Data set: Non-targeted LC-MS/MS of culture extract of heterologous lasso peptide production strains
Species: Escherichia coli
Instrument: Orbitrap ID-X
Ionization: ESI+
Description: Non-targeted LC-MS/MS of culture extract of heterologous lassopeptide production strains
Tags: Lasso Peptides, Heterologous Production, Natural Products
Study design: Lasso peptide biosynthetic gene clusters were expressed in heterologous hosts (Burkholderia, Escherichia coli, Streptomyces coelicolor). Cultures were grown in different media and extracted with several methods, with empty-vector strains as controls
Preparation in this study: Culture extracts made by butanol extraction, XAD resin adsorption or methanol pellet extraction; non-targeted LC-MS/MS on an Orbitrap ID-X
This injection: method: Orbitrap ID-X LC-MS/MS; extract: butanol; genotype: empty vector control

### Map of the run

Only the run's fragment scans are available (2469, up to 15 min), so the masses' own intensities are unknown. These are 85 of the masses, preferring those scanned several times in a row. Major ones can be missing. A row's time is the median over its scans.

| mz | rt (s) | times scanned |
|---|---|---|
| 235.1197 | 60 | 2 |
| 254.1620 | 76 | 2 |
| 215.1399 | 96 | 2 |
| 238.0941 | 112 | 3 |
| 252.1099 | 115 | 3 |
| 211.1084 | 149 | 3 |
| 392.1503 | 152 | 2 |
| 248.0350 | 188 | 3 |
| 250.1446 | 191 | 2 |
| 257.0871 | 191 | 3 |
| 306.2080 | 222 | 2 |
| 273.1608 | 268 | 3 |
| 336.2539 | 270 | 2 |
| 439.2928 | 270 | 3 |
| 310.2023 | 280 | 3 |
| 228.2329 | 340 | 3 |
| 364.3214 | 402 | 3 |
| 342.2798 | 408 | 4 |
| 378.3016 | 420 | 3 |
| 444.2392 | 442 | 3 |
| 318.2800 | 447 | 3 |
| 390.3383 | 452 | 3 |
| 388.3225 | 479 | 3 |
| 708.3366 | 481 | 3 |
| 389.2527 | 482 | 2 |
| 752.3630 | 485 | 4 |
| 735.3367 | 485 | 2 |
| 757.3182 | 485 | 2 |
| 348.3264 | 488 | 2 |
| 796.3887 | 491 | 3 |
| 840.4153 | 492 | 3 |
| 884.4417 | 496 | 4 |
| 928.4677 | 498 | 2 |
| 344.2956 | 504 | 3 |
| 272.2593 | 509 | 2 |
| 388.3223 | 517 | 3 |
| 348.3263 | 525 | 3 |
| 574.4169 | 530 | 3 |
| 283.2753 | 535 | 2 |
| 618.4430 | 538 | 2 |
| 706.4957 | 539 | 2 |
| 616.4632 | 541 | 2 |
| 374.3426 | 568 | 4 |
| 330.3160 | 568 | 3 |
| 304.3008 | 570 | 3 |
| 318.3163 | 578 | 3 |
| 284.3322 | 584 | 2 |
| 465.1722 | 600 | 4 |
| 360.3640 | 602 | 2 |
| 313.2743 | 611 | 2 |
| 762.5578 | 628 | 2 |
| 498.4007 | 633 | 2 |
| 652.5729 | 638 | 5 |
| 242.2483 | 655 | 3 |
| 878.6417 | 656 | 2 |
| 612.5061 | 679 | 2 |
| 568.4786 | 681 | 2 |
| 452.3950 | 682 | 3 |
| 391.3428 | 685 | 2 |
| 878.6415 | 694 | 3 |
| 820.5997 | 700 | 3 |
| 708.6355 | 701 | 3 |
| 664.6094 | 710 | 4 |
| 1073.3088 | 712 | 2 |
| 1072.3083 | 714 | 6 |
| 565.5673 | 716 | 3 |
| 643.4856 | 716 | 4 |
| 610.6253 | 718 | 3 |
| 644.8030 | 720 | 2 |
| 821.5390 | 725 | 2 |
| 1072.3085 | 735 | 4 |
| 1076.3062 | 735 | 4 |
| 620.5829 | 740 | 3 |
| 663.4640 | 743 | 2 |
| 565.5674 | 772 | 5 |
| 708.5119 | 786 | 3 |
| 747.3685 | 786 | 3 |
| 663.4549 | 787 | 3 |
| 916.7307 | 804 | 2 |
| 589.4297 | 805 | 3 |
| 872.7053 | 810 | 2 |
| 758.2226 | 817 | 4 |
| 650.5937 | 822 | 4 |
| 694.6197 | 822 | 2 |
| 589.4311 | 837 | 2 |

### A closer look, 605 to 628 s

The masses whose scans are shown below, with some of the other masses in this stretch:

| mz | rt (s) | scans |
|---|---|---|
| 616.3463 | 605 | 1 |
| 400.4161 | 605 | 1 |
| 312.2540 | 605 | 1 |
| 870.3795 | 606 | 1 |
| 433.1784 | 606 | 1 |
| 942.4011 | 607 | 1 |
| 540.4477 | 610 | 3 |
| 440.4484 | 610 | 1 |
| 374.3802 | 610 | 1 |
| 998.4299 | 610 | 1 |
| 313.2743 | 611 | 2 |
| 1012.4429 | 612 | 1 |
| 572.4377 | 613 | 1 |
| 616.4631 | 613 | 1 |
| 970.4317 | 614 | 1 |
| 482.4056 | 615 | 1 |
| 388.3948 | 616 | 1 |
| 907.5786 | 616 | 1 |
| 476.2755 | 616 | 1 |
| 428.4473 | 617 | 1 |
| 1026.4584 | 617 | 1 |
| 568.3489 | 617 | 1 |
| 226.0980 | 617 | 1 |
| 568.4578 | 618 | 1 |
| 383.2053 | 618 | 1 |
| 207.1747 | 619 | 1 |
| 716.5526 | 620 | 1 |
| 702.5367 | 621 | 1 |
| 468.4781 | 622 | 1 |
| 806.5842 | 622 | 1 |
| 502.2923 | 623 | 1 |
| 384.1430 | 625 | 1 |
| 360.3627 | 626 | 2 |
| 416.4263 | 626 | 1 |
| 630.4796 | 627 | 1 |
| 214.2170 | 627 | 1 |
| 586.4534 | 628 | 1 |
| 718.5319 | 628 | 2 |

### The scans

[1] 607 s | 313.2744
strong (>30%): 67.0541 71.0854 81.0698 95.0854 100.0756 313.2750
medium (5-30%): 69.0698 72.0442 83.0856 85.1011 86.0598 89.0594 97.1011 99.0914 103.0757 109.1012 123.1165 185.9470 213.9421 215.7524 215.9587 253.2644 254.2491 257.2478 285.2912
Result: Composition C19H37O3+; not identified further.
Fragment ions: m/z 67.0541 C5H7+; m/z 69.0698 C5H9+; m/z 71.0854 C5H11+; m/z 81.0698 C6H9+; m/z 83.0856 C6H11+; m/z 85.1011 C6H13+; m/z 95.0854 C7H11+; m/z 97.1011 C7H13+; m/z 103.0757 C5H11O2+; m/z 109.1012 C8H13+; m/z 123.1165 C9H15+ loss of C10H22O3; m/z 257.2478 C16H33O2+ loss of C3H4O; m/z 313.2750 precursor

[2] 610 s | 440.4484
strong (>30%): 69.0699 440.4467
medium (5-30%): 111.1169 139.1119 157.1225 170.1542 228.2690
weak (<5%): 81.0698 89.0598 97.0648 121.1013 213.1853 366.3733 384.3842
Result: Ion formula probably C28H58NO2+.
Fragment ions: m/z 69.0699 C5H9+; m/z 111.1169 C8H15+; m/z 139.1119 C9H15O+; m/z 157.1225 C9H17O2+; m/z 170.1542 C10H20NO+; m/z 213.1853 C13H25O2+; m/z 228.2690 C15H34N+; m/z 366.3733 C24H48NO+ loss of C4H10O; m/z 384.3842 C24H50NO2+ loss of C4H8; m/z 440.4467 precursor

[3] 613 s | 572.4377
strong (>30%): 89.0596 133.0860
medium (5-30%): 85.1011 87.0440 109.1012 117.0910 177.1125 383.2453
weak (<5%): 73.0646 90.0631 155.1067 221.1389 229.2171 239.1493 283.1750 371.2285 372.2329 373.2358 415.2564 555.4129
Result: Tentatively CCCCCCCCCCOCCOCCOCCOCCOCCOCCOCCOCCOCCO or a related isomer (C28H58O10, [M+NH4]+).
Fragment ions: m/z 73.0646 C4H9O+; m/z 85.1011 C6H13+; m/z 87.0440 C4H7O2+; m/z 89.0596 C4H9O2+; m/z 109.1012 C8H13+; m/z 117.0910 C6H13O2+; m/z 133.0860 C6H13O3+; m/z 155.1067 C9H15O2+; m/z 177.1125 C8H17O4+; m/z 229.2171 C14H29O2+

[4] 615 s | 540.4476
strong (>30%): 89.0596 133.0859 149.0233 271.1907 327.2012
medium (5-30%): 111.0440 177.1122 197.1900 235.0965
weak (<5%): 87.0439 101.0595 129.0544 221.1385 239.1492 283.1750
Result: Tentatively CCCCCCCCCCCCCCOCCOCCOCCOCCOCCOCCOCCO or a related isomer (C28H58O8, [M+NH4]+). Class: Organooxygen compounds.
Fragment ions: m/z 111.0440 C6H7O2+; m/z 129.0544 C6H9O3+; m/z 197.1900 C13H25O+; m/z 239.1492 C10H23O6+; m/z 271.1907 C15H27O4+; m/z 327.2012 C14H31O8+

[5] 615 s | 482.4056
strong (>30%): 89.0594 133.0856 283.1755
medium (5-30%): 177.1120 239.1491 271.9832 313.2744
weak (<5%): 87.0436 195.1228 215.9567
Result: Ion C25H56NO7+, likely [M+NH4]+ of C25H52O7; structure open.
Fragment ions: m/z 195.1228 C8H19O5+; m/z 239.1491 C10H23O6+; m/z 283.1755 C12H27O7+ loss of C13H29N
Ranked candidates for C25H52O7 [M+NH4]+: CCCCCCCCCCCCCOCCOCCOCCOCCOCCOCCO: 27%; CCCCCCCCCCCC(C)OCCOCCOCCOCCOCCOCCO (in silico): 8%; none of these: 65%

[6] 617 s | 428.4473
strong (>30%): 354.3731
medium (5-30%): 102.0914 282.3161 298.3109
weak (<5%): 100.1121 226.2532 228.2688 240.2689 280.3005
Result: Ion C27H58NO2+, likely [M+H]+ of C27H57NO2; structure open. Class: Organooxygen compounds.
Fragment ions: m/z 102.0914 C5H12NO+; m/z 226.2532 C15H32N+; m/z 282.3161 C19H40N+ loss of C8H18O2; m/z 298.3109 C19H40NO+ loss of C8H18O; m/z 354.3731 C23H48NO+ loss of C4H10O

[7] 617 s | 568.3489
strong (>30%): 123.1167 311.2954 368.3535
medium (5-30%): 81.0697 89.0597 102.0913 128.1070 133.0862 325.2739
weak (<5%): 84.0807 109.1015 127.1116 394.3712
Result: Ion formula probably C30H50NO9+. The call may need more than this one scan.
Fragment ions: m/z 81.0697 C6H9+; m/z 89.0597 C4H9O2+; m/z 102.0913 C5H12NO+; m/z 109.1015 C8H13+; m/z 123.1167 C9H15+; m/z 128.1070 C7H14NO+; m/z 133.0862 C6H13O3+; m/z 311.2954 C20H39O2+; m/z 325.2739 C20H37O3+; m/z 368.3535 C23H46NO2+ loss of C7H4O7

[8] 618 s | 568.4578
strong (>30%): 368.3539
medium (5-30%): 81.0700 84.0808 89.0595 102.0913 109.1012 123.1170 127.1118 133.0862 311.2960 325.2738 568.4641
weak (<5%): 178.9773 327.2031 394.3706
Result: Ion C33H62NO6+, likely [M+H]+ of C33H61NO6; structure open.

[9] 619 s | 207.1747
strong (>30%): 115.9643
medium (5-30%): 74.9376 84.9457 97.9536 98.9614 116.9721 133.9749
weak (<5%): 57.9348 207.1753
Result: Ion formula probably C14H23O+. The call may need more than this one scan. Some main peaks are unassigned, so the spectrum may be mixed.

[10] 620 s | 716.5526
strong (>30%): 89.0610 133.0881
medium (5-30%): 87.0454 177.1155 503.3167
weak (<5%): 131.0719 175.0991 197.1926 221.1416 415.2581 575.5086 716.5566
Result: Ion formula probably C36H78NO12+. A better scan would help confirm this.

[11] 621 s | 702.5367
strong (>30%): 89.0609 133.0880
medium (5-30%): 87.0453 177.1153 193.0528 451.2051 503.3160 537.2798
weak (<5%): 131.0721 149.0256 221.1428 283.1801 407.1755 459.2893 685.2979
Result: Ion formula probably C35H76NO12+.

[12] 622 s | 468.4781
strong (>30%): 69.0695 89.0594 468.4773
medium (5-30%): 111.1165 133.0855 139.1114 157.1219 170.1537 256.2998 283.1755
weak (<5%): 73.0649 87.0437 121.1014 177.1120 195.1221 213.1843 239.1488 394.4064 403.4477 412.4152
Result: By mass alone: 170.1537 C10H20NO+, 157.1219 C9H17O2+, 139.1114 C9H15O+, 133.0855 C6H13O3+, 111.1165 C8H15+, 89.0594 C4H9O2+, 69.0695 C5H9+. No formula scored well. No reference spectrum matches.

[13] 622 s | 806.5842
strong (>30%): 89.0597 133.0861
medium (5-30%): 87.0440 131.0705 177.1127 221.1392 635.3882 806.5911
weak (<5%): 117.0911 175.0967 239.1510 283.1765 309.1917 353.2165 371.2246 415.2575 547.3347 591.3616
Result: Ion C39H84NO15+, likely [M+NH4]+ of C39H80O15; structure open. Class: Organooxygen compounds.
Fragment ions: m/z 87.0440 C4H7O2+; m/z 89.0597 C4H9O2+; m/z 131.0705 C6H11O3+; m/z 133.0861 C6H13O3+; m/z 175.0967 C8H15O4+; m/z 177.1127 C8H17O4+; m/z 221.1392 C10H21O5+; m/z 353.2165 C16H33O8+; m/z 806.5911 precursor

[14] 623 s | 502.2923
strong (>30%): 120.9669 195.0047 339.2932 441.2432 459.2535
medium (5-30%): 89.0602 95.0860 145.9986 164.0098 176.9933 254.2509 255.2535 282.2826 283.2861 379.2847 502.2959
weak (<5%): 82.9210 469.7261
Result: Composition C23H46NNaO7P+; not identified further. This ion alone may not settle the call.

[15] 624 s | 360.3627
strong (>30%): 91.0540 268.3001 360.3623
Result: [M]+ of C25H46N; probably Cetalkonium, CCCCCCCCCCCCCCCC[N+](C)(C)Cc1ccccc1 or a near isomer. Class: Benzene and substituted derivatives.
Fragment ions: m/z 91.0540 C7H7+; m/z 268.3001 C18H38N+ loss of C7H8; m/z 360.3623 precursor

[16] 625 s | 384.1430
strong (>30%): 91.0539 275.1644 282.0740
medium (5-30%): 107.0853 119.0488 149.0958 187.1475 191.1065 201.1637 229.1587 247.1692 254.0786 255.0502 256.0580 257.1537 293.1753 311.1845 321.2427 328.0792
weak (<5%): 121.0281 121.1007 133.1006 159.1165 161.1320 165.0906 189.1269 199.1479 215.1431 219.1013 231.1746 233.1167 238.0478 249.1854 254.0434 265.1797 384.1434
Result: [M+H]+ of C19H20F3NO4: CCCCOC(=O)C(C)Oc1ccc(Oc2ccc(C(F)(F)F)cn2)cc1, or an isomer much like it.
Fragment ions: m/z 91.0539 C7H7+; m/z 107.0853 C8H11+; m/z 119.0488 C8H7O+; m/z 149.0958 C10H13O+; m/z 165.0906 C10H13O2+; m/z 187.1475 C14H19+ loss of C5H2F3NO4; m/z 191.1065 C12H15O2+ loss of C7H6F3NO2; m/z 201.1637 C15H21+ loss of C4F3NO4; m/z 219.1013 C13H15O3+ loss of C6H6F3NO; m/z 229.1587 C16H21O+ loss of C3F3NO3; m/z 238.0478 C12H7F3NO+ loss of C7H14O3; m/z 254.0786 C13H11F3NO+ loss of C6H10O3; m/z 255.0502 C12H8F3NO2+•; m/z 256.0580 C12H9F3NO2+ loss of C7H12O2; m/z 257.1537 C17H21O2+ loss of C2F3NO2; m/z 282.0740 C14H11F3NO2+ loss of C5H10O2; m/z 328.0792 C15H13F3NO4+ loss of C4H8; m/z 384.1434 precursor
Ranked candidates for C19H20F3NO4 [M+H]+: CCCCOC(=O)C(C)Oc1ccc(Oc2ccc(C(F)(F)F)cn2)cc1: 17%; none of these: 83%

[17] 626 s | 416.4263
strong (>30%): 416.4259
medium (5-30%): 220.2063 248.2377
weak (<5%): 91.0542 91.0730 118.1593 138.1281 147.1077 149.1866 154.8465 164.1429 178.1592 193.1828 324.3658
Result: Composition C29H54N+; not identified further. Class: Pyridines and derivatives.
Fragment ions: m/z 91.0542 C7H7+; m/z 138.1281 C9H16N+; m/z 164.1429 C11H18N+; m/z 178.1592 C12H20N+; m/z 220.2063 C15H26N+ loss of C14H28; m/z 248.2377 C17H30N+ loss of C12H24; m/z 416.4259 precursor

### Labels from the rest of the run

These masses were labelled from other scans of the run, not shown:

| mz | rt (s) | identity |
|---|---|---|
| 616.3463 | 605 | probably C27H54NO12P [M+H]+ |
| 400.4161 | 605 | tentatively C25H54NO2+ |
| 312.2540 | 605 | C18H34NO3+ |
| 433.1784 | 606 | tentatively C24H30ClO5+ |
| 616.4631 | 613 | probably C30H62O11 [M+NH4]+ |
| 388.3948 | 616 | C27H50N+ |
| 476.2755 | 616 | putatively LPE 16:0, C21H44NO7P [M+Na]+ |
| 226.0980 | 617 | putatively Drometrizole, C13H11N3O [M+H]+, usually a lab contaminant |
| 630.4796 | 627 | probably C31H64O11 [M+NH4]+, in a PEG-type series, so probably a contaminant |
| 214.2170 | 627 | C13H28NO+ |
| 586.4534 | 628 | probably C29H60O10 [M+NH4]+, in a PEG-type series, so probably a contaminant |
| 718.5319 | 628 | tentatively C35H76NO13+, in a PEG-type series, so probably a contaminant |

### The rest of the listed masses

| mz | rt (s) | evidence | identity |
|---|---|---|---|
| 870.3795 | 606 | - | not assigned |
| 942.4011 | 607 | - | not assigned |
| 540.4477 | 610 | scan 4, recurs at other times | tentatively CCCCCCCCCCCCCCOCCOCCOCCOCCOCCOCCOCCO or an isomer, C28H58O8 [M+NH4]+, usually a lab contaminant (perhaps background, or a peak's tail) |
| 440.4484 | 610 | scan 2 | tentatively C28H58NO2+ |
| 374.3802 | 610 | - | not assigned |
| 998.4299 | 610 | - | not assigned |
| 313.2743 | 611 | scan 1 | C19H37O3+ |
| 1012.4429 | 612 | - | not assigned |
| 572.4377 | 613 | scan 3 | tentatively CCCCCCCCCCOCCOCCOCCOCCOCCOCCOCCOCCOCCO or an isomer, C28H58O10 [M+NH4]+, usually a lab contaminant |
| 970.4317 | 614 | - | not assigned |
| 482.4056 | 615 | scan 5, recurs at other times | probably C25H52O7 [M+NH4]+ (perhaps background, or a peak's tail) |
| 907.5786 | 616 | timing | probably [2M+H]+ of the molecule that gives 476.2755 (putatively LPE 16:0) |
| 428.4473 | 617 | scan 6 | probably C27H57NO2 [M+H]+ |
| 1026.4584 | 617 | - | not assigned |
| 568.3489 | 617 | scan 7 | tentatively C30H50NO9+ |
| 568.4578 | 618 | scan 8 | probably C33H61NO6 [M+H]+ |
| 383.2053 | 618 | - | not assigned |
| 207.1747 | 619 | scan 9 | tentatively C14H23O+ (the spectrum may be mixed) |
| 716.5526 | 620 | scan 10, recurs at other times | tentatively C36H78NO12+ (perhaps background, or a peak's tail) |
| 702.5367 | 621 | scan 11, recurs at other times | tentatively C35H76NO12+ (perhaps background, or a peak's tail) |
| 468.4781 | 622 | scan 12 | not assigned |
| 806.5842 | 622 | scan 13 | probably C39H80O15 [M+NH4]+, in a PEG-type series, so probably a contaminant |
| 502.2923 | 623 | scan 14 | probably C23H46NNaO7P+ |
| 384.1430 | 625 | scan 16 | CCCCOC(=O)C(C)Oc1ccc(Oc2ccc(C(F)(F)F)cn2)cc1 or an isomer, C19H20F3NO4 [M+H]+ |
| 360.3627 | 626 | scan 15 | likely Cetalkonium or an isomer, C25H46N [M]+, usually a lab contaminant |
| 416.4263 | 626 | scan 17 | C29H54N+ |

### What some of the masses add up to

- At 616 s, 2 masses probably come from one molecule, putatively LPE 16:0 (C21H44NO7P): 476.2755 [M+Na]+ and 907.5786 [2M+H]+.